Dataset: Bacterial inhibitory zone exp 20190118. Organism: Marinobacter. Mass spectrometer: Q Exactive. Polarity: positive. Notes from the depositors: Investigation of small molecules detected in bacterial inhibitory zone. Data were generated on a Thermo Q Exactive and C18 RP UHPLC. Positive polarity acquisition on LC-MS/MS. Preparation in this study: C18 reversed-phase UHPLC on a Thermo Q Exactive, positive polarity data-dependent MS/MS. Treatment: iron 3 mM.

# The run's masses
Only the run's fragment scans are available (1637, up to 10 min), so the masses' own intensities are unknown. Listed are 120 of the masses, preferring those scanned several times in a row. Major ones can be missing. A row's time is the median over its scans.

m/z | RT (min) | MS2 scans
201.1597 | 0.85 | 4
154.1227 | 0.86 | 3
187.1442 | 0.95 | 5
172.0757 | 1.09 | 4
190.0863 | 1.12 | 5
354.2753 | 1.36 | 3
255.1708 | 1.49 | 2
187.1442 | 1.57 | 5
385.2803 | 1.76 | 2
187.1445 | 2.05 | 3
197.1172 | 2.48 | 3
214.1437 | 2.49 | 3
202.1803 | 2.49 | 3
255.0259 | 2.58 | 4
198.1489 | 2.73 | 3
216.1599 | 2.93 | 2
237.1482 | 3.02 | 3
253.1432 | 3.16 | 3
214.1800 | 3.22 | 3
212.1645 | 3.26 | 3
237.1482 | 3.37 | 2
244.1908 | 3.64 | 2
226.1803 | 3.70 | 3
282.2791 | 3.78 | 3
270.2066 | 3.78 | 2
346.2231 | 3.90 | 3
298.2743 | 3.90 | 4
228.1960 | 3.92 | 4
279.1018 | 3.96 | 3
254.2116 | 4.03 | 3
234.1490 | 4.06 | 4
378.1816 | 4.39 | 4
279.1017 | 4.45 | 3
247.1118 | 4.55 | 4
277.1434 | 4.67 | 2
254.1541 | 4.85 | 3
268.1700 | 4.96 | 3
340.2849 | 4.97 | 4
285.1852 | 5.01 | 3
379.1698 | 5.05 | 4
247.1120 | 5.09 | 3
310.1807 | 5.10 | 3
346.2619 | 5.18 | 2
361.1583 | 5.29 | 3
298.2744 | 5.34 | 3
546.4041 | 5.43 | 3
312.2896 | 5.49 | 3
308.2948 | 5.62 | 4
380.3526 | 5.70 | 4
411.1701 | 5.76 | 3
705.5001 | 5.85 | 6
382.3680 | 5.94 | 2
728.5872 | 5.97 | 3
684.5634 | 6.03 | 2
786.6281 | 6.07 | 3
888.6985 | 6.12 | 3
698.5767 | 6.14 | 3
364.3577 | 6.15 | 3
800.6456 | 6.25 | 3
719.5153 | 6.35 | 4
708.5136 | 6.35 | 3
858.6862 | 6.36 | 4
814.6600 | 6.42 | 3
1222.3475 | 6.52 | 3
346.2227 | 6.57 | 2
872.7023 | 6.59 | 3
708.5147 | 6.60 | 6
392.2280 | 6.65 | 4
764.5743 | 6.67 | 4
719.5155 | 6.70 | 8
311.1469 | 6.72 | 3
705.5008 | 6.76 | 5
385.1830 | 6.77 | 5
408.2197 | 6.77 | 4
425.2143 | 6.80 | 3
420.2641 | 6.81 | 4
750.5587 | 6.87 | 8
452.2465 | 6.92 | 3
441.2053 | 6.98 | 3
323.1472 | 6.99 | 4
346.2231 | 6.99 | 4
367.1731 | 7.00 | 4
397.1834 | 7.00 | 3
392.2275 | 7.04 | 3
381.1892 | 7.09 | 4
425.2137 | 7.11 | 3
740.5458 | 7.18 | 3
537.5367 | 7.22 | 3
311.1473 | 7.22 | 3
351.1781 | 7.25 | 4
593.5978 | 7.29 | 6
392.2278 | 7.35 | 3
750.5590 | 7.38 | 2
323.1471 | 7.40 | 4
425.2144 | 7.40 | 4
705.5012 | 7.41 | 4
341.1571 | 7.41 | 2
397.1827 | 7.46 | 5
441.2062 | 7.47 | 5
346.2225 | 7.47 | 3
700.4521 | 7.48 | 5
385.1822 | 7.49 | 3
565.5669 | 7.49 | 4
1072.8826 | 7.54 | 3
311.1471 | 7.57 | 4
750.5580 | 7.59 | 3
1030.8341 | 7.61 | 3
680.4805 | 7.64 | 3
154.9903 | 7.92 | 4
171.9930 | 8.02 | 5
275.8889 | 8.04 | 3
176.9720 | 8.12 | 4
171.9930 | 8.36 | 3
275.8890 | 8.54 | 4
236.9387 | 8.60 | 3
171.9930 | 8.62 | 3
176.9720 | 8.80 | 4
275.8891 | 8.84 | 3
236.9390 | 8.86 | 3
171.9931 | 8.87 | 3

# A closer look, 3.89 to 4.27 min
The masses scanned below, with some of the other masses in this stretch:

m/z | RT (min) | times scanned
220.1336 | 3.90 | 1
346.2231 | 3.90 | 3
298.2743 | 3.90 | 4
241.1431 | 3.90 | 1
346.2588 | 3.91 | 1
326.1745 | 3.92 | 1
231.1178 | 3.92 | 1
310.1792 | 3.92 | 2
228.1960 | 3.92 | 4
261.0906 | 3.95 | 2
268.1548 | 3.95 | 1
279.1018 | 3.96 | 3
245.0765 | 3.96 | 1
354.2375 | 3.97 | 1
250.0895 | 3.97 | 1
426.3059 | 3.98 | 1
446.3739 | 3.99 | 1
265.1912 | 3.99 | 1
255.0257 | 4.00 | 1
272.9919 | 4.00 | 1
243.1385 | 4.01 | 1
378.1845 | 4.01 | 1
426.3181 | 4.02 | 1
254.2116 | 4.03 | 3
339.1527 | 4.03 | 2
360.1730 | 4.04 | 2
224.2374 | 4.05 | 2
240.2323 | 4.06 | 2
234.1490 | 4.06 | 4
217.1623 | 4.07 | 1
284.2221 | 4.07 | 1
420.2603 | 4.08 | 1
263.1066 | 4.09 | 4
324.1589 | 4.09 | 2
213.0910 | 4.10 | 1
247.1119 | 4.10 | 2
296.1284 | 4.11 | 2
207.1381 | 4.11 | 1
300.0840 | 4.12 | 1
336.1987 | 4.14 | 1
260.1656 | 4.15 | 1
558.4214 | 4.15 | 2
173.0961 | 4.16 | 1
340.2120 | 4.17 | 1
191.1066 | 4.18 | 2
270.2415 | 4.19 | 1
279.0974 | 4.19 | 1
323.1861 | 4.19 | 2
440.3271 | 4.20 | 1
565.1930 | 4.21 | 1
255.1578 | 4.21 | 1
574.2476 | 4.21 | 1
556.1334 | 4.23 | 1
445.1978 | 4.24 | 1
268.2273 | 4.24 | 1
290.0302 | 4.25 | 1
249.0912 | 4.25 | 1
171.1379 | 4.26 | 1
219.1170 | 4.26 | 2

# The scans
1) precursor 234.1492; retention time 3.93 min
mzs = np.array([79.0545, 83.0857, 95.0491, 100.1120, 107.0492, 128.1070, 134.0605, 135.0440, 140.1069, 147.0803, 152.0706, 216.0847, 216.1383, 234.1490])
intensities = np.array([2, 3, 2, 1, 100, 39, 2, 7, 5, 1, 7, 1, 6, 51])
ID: The ion is C14H20NO2+.
Annotated peaks: 234.1490 C14H20NO2+ (precursor); 216.1383 C14H18NO+ loss of H2O; 152.0706 C8H10NO2+ loss of C6H10; 140.1069 C8H14NO+ loss of C6H6O; 135.0440 C8H7O2+ loss of C6H13N; 128.1070 C7H14NO+; 107.0492 C7H7O+

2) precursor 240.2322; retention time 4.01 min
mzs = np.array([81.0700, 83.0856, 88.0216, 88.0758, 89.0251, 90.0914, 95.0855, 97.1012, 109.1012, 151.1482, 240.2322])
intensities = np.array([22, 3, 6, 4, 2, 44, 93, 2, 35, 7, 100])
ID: The ion is C15H30NO+.
Annotated peaks: 240.2322 C15H30NO+ (precursor); 151.1482 C11H19+ loss of C4H11NO; 109.1012 C8H13+; 95.0855 C7H11+; 90.0914 C4H12NO+; 81.0700 C6H9+

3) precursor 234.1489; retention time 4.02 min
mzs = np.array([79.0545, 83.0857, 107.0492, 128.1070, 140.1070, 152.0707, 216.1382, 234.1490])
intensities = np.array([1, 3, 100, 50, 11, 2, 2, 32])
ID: The ion is C14H20NO2+.
Annotated peaks: 234.1490 C14H20NO2+ (precursor); 140.1070 C8H14NO+ loss of C6H6O; 128.1070 C7H14NO+; 107.0492 C7H7O+

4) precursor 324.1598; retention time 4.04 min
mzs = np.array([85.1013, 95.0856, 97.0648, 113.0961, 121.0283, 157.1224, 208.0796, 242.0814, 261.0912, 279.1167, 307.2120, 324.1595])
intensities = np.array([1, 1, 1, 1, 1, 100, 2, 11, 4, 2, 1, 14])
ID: Level 4: C20H21NO3 | [M+H]+.
Annotated peaks: 324.1595 C20H22NO3+ (precursor); 261.0912 C18H13O2+; 242.0814 C14H12NO3+ loss of C6H10

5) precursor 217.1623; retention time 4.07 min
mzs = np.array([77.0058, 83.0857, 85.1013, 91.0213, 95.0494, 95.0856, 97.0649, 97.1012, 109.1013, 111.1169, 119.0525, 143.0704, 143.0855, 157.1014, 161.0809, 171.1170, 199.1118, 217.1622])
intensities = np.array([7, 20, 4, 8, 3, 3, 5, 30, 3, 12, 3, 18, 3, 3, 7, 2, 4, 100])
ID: Likely formula C12H24OS ([M+H]+, ion C12H25OS+).
Annotated peaks: 217.1622 C12H25OS+ (precursor); 119.0525 C5H11OS+ loss of C7H14; 111.1169 C8H15+; 109.1013 C8H13+; 97.1012 C7H13+; 97.0649 C6H9O+; 95.0856 C7H11+; 91.0213 C3H7OS+; 85.1013 C6H13+; 83.0857 C6H11+; 77.0058 C2H5OS+

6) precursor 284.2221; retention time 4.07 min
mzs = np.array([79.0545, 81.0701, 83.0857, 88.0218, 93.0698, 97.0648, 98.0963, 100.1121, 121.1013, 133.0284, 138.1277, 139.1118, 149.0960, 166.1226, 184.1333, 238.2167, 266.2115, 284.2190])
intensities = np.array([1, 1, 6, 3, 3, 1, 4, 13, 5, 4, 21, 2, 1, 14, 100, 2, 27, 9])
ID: Likely formula C16H29NO3 ([M+H]+, ion C16H30NO3+). Class: Fatty Acyls.
Structure candidates for C16H29NO3 [M+H]+, most likely first: 0.19 O=C(O)CCCCCCCCC(=O)NC1CCCCC1 (in silico); 0.81 something else
Annotated peaks: 284.2190 C16H30NO3+ (precursor); 266.2115 C16H28NO2+ loss of H2O; 184.1333 C10H18NO2+; 166.1226 C10H16NO+; 138.1277 C9H16N+; 121.1013 C9H13+; 100.1121 C6H14N+; 98.0963 C6H12N+; 83.0857 C6H11+

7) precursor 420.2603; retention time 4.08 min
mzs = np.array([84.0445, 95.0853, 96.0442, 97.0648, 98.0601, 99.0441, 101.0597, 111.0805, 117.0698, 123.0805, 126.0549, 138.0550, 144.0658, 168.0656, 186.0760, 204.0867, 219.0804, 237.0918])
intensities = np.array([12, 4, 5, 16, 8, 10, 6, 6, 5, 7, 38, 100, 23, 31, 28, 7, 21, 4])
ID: Likely formula C20H37NO8 ([M+H]+, ion C20H38NO8+).
Structure candidates for C20H37NO8 [M+H]+, most likely first: 0.12 CC(=O)N(C(=O)CCCCCCCCCCCO)C1C(O)OC(CO)C(O)C1O (in silico); 0.03 CC(=O)NC1C(OCCCCCCCCCCCC(=O)O)OC(CO)C(O)C1O (in silico); 0.85 something else
Annotated peaks: 219.0804 C16H11O+; 204.0867 C8H14NO5+; 186.0760 C8H12NO4+; 168.0656 C8H10NO3+; 144.0658 C6H10NO3+; 138.0550 C7H8NO2+; 126.0549 C6H8NO2+; 117.0698 C9H9+; 111.0805 C7H11O+; 101.0597 C5H9O2+; 99.0441 C5H7O2+; 98.0601 C5H8NO+; 97.0648 C6H9O+; 96.0442 C5H6NO+; 95.0853 C7H11+; 84.0445 C4H6NO+

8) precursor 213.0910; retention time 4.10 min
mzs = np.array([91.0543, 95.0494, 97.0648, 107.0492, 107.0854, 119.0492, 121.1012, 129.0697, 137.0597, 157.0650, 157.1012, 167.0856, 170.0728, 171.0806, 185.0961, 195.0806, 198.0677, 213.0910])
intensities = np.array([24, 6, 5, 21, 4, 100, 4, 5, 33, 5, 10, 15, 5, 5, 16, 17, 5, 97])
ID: The ion is C14H13O2+.
Annotated peaks: 213.0910 C14H13O2+ (precursor); 195.0806 C14H11O+ loss of H2O; 185.0961 C13H13O+ loss of CO; 171.0806 C12H11O+ loss of C2H2O; 167.0856 C13H11+ loss of CH2O2; 157.1012 C12H13+ loss of C2O2; 157.0650 C11H9O+ loss of C3H4O; 137.0597 C8H9O2+ loss of C6H4; 129.0697 C10H9+ loss of C4H4O2; 119.0492 C8H7O+ loss of C6H6O; 107.0492 C7H7O+; 97.0648 C6H9O+; 95.0494 C6H7O+; 91.0543 C7H7+

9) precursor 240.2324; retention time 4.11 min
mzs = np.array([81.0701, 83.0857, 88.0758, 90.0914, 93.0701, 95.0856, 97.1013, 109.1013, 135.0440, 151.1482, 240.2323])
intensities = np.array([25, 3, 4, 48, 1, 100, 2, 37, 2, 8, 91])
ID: The ion is C15H30NO+.
Annotated peaks: 240.2323 C15H30NO+ (precursor); 151.1482 C11H19+ loss of C4H11NO; 109.1013 C8H13+; 95.0856 C7H11+; 90.0914 C4H12NO+; 88.0758 C4H10NO+; 81.0701 C6H9+

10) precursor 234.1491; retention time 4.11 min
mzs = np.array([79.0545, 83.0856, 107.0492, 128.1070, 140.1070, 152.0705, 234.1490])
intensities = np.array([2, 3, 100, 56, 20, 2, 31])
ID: The ion is C14H20NO2+.
Annotated peaks: 234.1490 C14H20NO2+ (precursor); 140.1070 C8H14NO+ loss of C6H6O; 128.1070 C7H14NO+; 107.0492 C7H7O+

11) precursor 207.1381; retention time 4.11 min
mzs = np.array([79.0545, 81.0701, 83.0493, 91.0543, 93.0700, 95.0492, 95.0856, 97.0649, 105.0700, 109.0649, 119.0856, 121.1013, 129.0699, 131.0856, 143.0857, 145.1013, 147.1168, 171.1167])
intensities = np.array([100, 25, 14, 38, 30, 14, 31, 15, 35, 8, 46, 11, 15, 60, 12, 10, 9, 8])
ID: The ion is C13H19O2+.
Annotated peaks: 171.1167 C13H15+ loss of 2 H2O; 147.1168 C11H15+ loss of C2H4O2; 145.1013 C11H13+ loss of C2H6O2; 143.0857 C11H11+; 131.0856 C10H11+ loss of C3H8O2; 129.0699 C10H9+; 121.1013 C9H13+ loss of C4H6O2; 119.0856 C9H11+ loss of C4H8O2; 109.0649 C7H9O+ loss of C6H10O; 105.0700 C8H9+; 97.0649 C6H9O+; 95.0856 C7H11+; 95.0492 C6H7O+; 93.0700 C7H9+; 91.0543 C7H7+; 83.0493 C5H7O+; 81.0701 C6H9+; 79.0545 C6H7+

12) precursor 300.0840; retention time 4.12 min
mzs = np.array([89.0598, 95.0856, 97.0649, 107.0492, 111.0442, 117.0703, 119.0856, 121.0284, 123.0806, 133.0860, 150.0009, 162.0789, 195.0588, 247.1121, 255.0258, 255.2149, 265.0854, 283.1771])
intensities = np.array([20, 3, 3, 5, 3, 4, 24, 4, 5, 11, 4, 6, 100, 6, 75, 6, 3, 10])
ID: Mass differences fit C2H7N to 255.0258. Small ions: 119.0856 C9H11+, 89.0598 C4H9O2+.

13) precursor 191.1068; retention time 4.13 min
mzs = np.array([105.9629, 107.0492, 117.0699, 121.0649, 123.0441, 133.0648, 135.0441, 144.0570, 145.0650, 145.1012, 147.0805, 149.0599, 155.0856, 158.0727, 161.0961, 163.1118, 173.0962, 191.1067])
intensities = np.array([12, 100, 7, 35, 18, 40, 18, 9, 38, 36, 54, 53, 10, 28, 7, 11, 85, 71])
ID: The ion is C12H15O2+.
Annotated peaks: 191.1067 C12H15O2+ (precursor); 173.0962 C12H13O+ loss of H2O; 163.1118 C11H15O+ loss of CO; 161.0961 C11H13O+ loss of CH2O; 158.0727 C11H10O+•; 155.0856 C12H11+ loss of 2 H2O; 149.0599 C9H9O2+ loss of C3H6; 147.0805 C10H11O+ loss of C2H4O; 145.1012 C11H13+ loss of CH2O2; 145.0650 C10H9O+ loss of C2H6O; 135.0441 C8H7O2+ loss of C4H8; 133.0648 C9H9O+ loss of C3H6O; 123.0441 C7H7O2+ loss of C5H8; 121.0649 C8H9O+ loss of C4H6O; 117.0699 C9H9+ loss of C3H6O2; 107.0492 C7H7O+ loss of C5H8O

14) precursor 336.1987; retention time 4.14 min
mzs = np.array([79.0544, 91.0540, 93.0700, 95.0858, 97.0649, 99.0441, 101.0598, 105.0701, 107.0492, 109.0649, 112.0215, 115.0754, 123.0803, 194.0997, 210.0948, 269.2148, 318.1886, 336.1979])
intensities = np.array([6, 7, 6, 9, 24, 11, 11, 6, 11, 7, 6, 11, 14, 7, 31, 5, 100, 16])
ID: Tentative composition C19H30NO2S+.
Structure candidates for C19H29NO2S [M+H]+, most likely first: 0.10 CCC(=O)C(C)CCCC(C)=CCC(O)C=Cc1csc(C)n1; 0.03 CC=CC(C)CCCC1OC1CC(O)C(C)=Cc1csc(C)n1; 0.87 something else
Annotated peaks: 336.1979 C19H30NO2S+ (precursor); 318.1886 C19H28NOS+ loss of H2O; 210.0948 C11H16NOS+; 194.0997 C11H16NS+; 115.0754 C6H11O2+; 112.0215 C5H6NS+; 109.0649 C7H9O+; 107.0492 C7H7O+; 105.0701 C8H9+; 101.0598 C5H9O2+; 99.0441 C5H7O2+; 97.0649 C6H9O+; 95.0858 C7H11+; 93.0700 C7H9+; 91.0540 C7H7+; 79.0544 C6H7+

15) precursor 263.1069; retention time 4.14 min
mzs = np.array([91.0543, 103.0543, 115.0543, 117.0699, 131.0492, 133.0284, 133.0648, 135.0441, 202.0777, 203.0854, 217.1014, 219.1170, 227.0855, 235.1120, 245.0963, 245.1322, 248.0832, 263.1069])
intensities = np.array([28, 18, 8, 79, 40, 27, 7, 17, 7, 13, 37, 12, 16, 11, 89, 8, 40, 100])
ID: The ion is C18H15O2+.
Annotated peaks: 263.1069 C18H15O2+ (precursor); 248.0832 C17H12O2+•; 245.0963 C18H13O+ loss of H2O; 235.1120 C17H15O+ loss of CO; 227.0855 C18H11+ loss of 2 H2O; 219.1170 C17H15+ loss of CO2; 217.1014 C17H13+ loss of CH2O2; 203.0854 C16H11+ loss of C2H4O2; 135.0441 C8H7O2+; 133.0648 C9H9O+; 133.0284 C8H5O2+; 131.0492 C9H7O+; 117.0699 C9H9+; 115.0543 C9H7+; 103.0543 C8H7+; 91.0543 C7H7+

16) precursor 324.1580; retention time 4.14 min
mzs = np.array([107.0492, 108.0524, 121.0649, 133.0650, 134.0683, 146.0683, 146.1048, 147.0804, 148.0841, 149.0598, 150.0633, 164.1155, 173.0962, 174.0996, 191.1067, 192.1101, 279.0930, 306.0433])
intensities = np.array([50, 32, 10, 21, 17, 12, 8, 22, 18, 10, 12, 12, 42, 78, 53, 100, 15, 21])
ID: Small ions: 121.0649 C8H9O+.

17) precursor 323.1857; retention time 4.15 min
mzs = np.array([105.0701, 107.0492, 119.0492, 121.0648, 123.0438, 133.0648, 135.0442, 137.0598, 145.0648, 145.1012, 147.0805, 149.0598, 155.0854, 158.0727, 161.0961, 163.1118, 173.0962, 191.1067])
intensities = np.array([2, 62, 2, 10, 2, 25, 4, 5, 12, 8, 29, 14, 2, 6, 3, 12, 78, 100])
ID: Likely formula C18H26O5 ([M+H]+, ion C18H27O5+).
Annotated peaks: 191.1067 C12H15O2+; 173.0962 C12H13O+; 163.1118 C11H15O+; 149.0598 C9H9O2+; 147.0805 C10H11O+; 145.1012 C11H13+; 145.0648 C10H9O+; 137.0598 C8H9O2+; 133.0648 C9H9O+; 121.0648 C8H9O+; 107.0492 C7H7O+

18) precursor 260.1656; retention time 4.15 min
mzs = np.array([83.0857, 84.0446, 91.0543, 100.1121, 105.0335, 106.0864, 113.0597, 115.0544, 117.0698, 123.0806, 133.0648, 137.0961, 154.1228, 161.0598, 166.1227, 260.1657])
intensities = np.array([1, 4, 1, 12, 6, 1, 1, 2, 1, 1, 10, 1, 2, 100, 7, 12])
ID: Tentative composition C16H22NO2+.
Annotated peaks: 260.1657 C16H22NO2+ (precursor); 166.1227 C10H16NO+ loss of C6H6O; 161.0598 C10H9O2+ loss of C6H13N; 133.0648 C9H9O+; 105.0335 C7H5O+; 100.1121 C6H14N+

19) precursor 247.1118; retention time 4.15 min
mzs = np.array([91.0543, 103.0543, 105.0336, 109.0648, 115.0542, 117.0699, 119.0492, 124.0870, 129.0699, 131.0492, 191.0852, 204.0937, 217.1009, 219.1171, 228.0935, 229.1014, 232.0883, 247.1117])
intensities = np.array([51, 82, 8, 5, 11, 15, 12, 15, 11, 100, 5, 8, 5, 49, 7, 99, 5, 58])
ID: The ion is C18H15O+.
Annotated peaks: 247.1117 C18H15O+ (precursor); 229.1014 C18H13+ loss of H2O; 219.1171 C17H15+ loss of CO; 217.1009 C17H13+ loss of CH2O; 191.0852 C15H11+ loss of C3H4O; 131.0492 C9H7O+; 129.0699 C10H9+; 119.0492 C8H7O+; 117.0699 C9H9+; 115.0542 C9H7+; 109.0648 C7H9O+; 105.0336 C7H5O+; 103.0543 C8H7+; 91.0543 C7H7+

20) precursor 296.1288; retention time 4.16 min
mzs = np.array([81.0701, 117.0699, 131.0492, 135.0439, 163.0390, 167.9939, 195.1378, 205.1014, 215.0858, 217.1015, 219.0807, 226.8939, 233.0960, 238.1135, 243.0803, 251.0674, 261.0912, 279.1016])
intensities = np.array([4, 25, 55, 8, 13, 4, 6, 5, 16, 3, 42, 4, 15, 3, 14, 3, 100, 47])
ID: Likely formula C18H14O3 ([M+NH4]+, ion C18H18NO3+).
Annotated peaks: 279.1016 C18H15O3+ loss of NH3; 261.0912 C18H13O2+ loss of H2O + NH3; 243.0803 C18H11O+ loss of 2 H2O + NH3; 233.0960 C17H13O+ loss of CH5NO2; 219.0807 C16H11O+ loss of C2H7NO2; 215.0858 C17H11+; 205.1014 C16H13+ loss of C2H5NO3; 163.0390 C9H7O3+; 135.0439 C8H7O2+; 131.0492 C9H7O+; 117.0699 C9H9+

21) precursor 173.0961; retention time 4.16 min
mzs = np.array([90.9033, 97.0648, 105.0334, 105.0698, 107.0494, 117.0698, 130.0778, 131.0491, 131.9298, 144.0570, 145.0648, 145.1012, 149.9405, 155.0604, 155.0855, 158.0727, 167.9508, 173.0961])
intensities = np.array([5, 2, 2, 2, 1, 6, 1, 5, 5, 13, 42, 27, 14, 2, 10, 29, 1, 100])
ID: The ion is C12H13O+.
Annotated peaks: 173.0961 C12H13O+ (precursor); 158.0727 C11H10O+•; 155.0855 C12H11+ loss of H2O; 145.1012 C11H13+ loss of CO; 145.0648 C10H9O+ loss of C2H4; 144.0570 C10H8O+•; 131.0491 C9H7O+ loss of C3H6; 117.0698 C9H9+ loss of C3H4O; 105.0698 C8H9+ loss of C4H4O; 105.0334 C7H5O+ loss of C5H8

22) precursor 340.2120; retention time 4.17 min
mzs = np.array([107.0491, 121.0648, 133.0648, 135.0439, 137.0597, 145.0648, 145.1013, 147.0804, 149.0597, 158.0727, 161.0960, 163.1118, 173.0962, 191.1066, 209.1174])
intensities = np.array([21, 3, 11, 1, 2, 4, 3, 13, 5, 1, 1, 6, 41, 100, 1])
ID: Comes out with scan 17, and the two masses fit one molecule, C18H26O5, as [M+H]+ there and [M+NH4]+ here. So this ion is probably C18H30NO5+.
Annotated peaks: 191.1066 C12H15O2+; 173.0962 C12H13O+; 163.1118 C11H15O+; 149.0597 C9H9O2+; 147.0804 C10H11O+; 133.0648 C9H9O+; 107.0491 C7H7O+

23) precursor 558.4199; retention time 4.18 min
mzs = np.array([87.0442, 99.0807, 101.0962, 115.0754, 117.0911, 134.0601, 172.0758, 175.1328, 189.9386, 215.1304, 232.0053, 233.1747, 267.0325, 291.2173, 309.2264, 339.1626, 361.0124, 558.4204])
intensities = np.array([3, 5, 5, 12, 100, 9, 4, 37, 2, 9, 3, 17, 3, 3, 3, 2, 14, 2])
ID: Tentatively PPG (9), CC(O)COC(C)COC(C)COC(C)COC(C)COC(C)COC(C)COC(C)COC(C)CO (C27H56O10, [M+NH4]+). Class: Organooxygen compounds.
Structure candidates for C27H56O10 [M+NH4]+, most likely first: 0.65 PPG (9), CC(O)COC(C)COC(C)COC(C)COC(C)COC(C)COC(C)COC(C)COC(C)CO; 0.35 something else
Annotated peaks: 558.4204 C27H60NO10+ (precursor); 233.1747 C12H25O4+; 175.1328 C9H19O3+; 117.0911 C6H13O2+; 115.0754 C6H11O2+; 101.0962 C6H13O+; 99.0807 C6H11O+

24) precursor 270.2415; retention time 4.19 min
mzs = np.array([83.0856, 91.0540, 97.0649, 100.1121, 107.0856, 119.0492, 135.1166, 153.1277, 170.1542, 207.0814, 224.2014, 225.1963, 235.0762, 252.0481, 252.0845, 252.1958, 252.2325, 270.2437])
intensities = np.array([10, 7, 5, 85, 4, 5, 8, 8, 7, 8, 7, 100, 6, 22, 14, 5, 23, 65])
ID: The ion is C16H32NO2+.

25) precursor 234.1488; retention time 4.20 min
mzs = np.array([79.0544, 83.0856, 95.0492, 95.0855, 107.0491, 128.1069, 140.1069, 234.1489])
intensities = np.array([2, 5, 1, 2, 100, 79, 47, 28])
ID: The ion is C14H20NO2+.
Annotated peaks: 234.1489 C14H20NO2+ (precursor); 140.1069 C8H14NO+ loss of C6H6O; 128.1069 C7H14NO+; 107.0491 C7H7O+; 83.0856 C6H11+

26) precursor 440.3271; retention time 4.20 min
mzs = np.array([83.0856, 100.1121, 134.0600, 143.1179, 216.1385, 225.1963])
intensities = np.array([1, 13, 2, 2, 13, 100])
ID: Tentative composition C27H42N3O2+.
Annotated peaks: 225.1963 C13H25N2O+; 216.1385 C14H18NO+; 100.1121 C6H14N+

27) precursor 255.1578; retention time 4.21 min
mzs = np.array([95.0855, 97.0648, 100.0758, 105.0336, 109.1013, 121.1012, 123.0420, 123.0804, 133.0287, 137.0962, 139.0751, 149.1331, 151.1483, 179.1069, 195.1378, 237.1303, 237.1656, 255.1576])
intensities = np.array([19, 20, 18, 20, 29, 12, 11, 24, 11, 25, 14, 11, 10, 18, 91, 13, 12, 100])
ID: Likely formula C14H22O4 ([M+H]+, ion C14H23O4+).
Annotated peaks: 255.1576 C14H23O4+ (precursor); 195.1378 C12H19O2+ loss of C2H4O2; 179.1069 C11H15O2+ loss of C3H8O2; 151.1483 C11H19+; 149.1331 C11H17+; 139.0751 C8H11O2+; 137.0962 C9H13O+; 133.0287 C8H5O2+; 121.1012 C9H13+; 109.1013 C8H13+; 105.0336 C7H5O+; 97.0648 C6H9O+; 95.0855 C7H11+

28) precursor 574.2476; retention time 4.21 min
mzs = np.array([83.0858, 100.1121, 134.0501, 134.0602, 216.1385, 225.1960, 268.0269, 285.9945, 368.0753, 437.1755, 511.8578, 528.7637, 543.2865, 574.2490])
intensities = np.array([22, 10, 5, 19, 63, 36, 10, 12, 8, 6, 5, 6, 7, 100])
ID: Small ions: 100.1121 C6H14N+, 83.0858 C6H11+.

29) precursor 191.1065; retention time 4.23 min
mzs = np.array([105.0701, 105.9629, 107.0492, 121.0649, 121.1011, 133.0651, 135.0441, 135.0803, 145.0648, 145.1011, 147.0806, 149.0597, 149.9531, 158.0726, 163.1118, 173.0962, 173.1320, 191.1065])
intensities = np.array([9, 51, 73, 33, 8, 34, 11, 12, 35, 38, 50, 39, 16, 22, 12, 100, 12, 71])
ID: The ion is C12H15O2+.
Annotated peaks: 191.1065 C12H15O2+ (precursor); 173.0962 C12H13O+ loss of H2O; 163.1118 C11H15O+ loss of CO; 158.0726 C11H10O+•; 149.0597 C9H9O2+ loss of C3H6; 147.0806 C10H11O+ loss of C2H4O; 145.1011 C11H13+ loss of CH2O2; 145.0648 C10H9O+ loss of C2H6O; 135.0803 C9H11O+ loss of C3H4O; 135.0441 C8H7O2+ loss of C4H8; 133.0651 C9H9O+ loss of C3H6O; 121.1011 C9H13+ loss of C3H2O2; 121.0649 C8H9O+ loss of C4H6O; 107.0492 C7H7O+ loss of C5H8O; 105.0701 C8H9+ loss of C4H6O2

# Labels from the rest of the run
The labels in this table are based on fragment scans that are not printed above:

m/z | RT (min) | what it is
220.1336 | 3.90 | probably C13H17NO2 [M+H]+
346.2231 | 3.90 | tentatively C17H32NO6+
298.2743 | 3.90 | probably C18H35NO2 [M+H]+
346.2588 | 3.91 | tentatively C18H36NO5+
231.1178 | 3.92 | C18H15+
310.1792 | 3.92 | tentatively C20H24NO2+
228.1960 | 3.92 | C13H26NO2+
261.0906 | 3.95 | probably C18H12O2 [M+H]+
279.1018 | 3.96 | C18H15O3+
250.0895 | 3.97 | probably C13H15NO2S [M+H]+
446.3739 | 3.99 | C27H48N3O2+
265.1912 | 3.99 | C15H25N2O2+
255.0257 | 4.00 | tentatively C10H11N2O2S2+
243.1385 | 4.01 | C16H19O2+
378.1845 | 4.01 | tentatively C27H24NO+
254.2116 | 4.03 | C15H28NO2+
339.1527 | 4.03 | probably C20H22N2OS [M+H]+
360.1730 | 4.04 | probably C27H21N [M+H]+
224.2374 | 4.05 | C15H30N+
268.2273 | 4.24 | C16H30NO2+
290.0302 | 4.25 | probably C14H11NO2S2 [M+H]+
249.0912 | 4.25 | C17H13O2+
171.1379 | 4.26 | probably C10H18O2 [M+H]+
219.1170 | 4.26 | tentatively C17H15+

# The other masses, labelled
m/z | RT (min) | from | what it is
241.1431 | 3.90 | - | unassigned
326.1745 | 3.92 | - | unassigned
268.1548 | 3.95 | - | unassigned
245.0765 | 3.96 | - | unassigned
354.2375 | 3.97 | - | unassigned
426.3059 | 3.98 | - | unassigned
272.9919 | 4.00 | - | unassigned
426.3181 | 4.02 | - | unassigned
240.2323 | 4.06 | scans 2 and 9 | C15H30NO+
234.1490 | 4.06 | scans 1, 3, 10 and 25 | C14H20NO2+
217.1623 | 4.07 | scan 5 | probably C12H24OS [M+H]+
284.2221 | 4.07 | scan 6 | probably C16H29NO3 [M+H]+
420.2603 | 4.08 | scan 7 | probably C20H37NO8 [M+H]+
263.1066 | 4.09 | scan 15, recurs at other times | C18H15O2+ (perhaps background, or a peak's tail)
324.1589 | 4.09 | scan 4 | probably C20H21NO3 [M+H]+
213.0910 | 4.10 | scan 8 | C14H13O2+
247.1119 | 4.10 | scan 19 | C18H15O+
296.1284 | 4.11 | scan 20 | probably C18H14O3 [M+NH4]+
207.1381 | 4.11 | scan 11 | C13H19O2+
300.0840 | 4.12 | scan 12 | unassigned
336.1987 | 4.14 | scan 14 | tentatively C19H30NO2S+
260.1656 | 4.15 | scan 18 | tentatively C16H22NO2+
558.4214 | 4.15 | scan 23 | tentatively PPG (9), C27H56O10 [M+NH4]+, usually a lab contaminant
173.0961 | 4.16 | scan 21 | C12H13O+
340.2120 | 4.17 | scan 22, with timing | probably [M+NH4]+ of the molecule that gives 323.1861 (C18H26O5)
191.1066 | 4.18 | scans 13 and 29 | C12H15O2+
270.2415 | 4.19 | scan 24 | probably C16H32NO2+
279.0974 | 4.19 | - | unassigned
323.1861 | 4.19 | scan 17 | probably C18H26O5 [M+H]+
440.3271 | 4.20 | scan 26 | tentatively C27H42N3O2+
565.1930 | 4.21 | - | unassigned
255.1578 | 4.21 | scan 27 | probably C14H22O4 [M+H]+
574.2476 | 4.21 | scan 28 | unassigned
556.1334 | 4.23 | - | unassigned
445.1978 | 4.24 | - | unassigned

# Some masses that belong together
- At 4.19 min, 2 masses probably come from one molecule, C18H26O5: 323.1861 [M+H]+ and 340.2120 [M+NH4]+.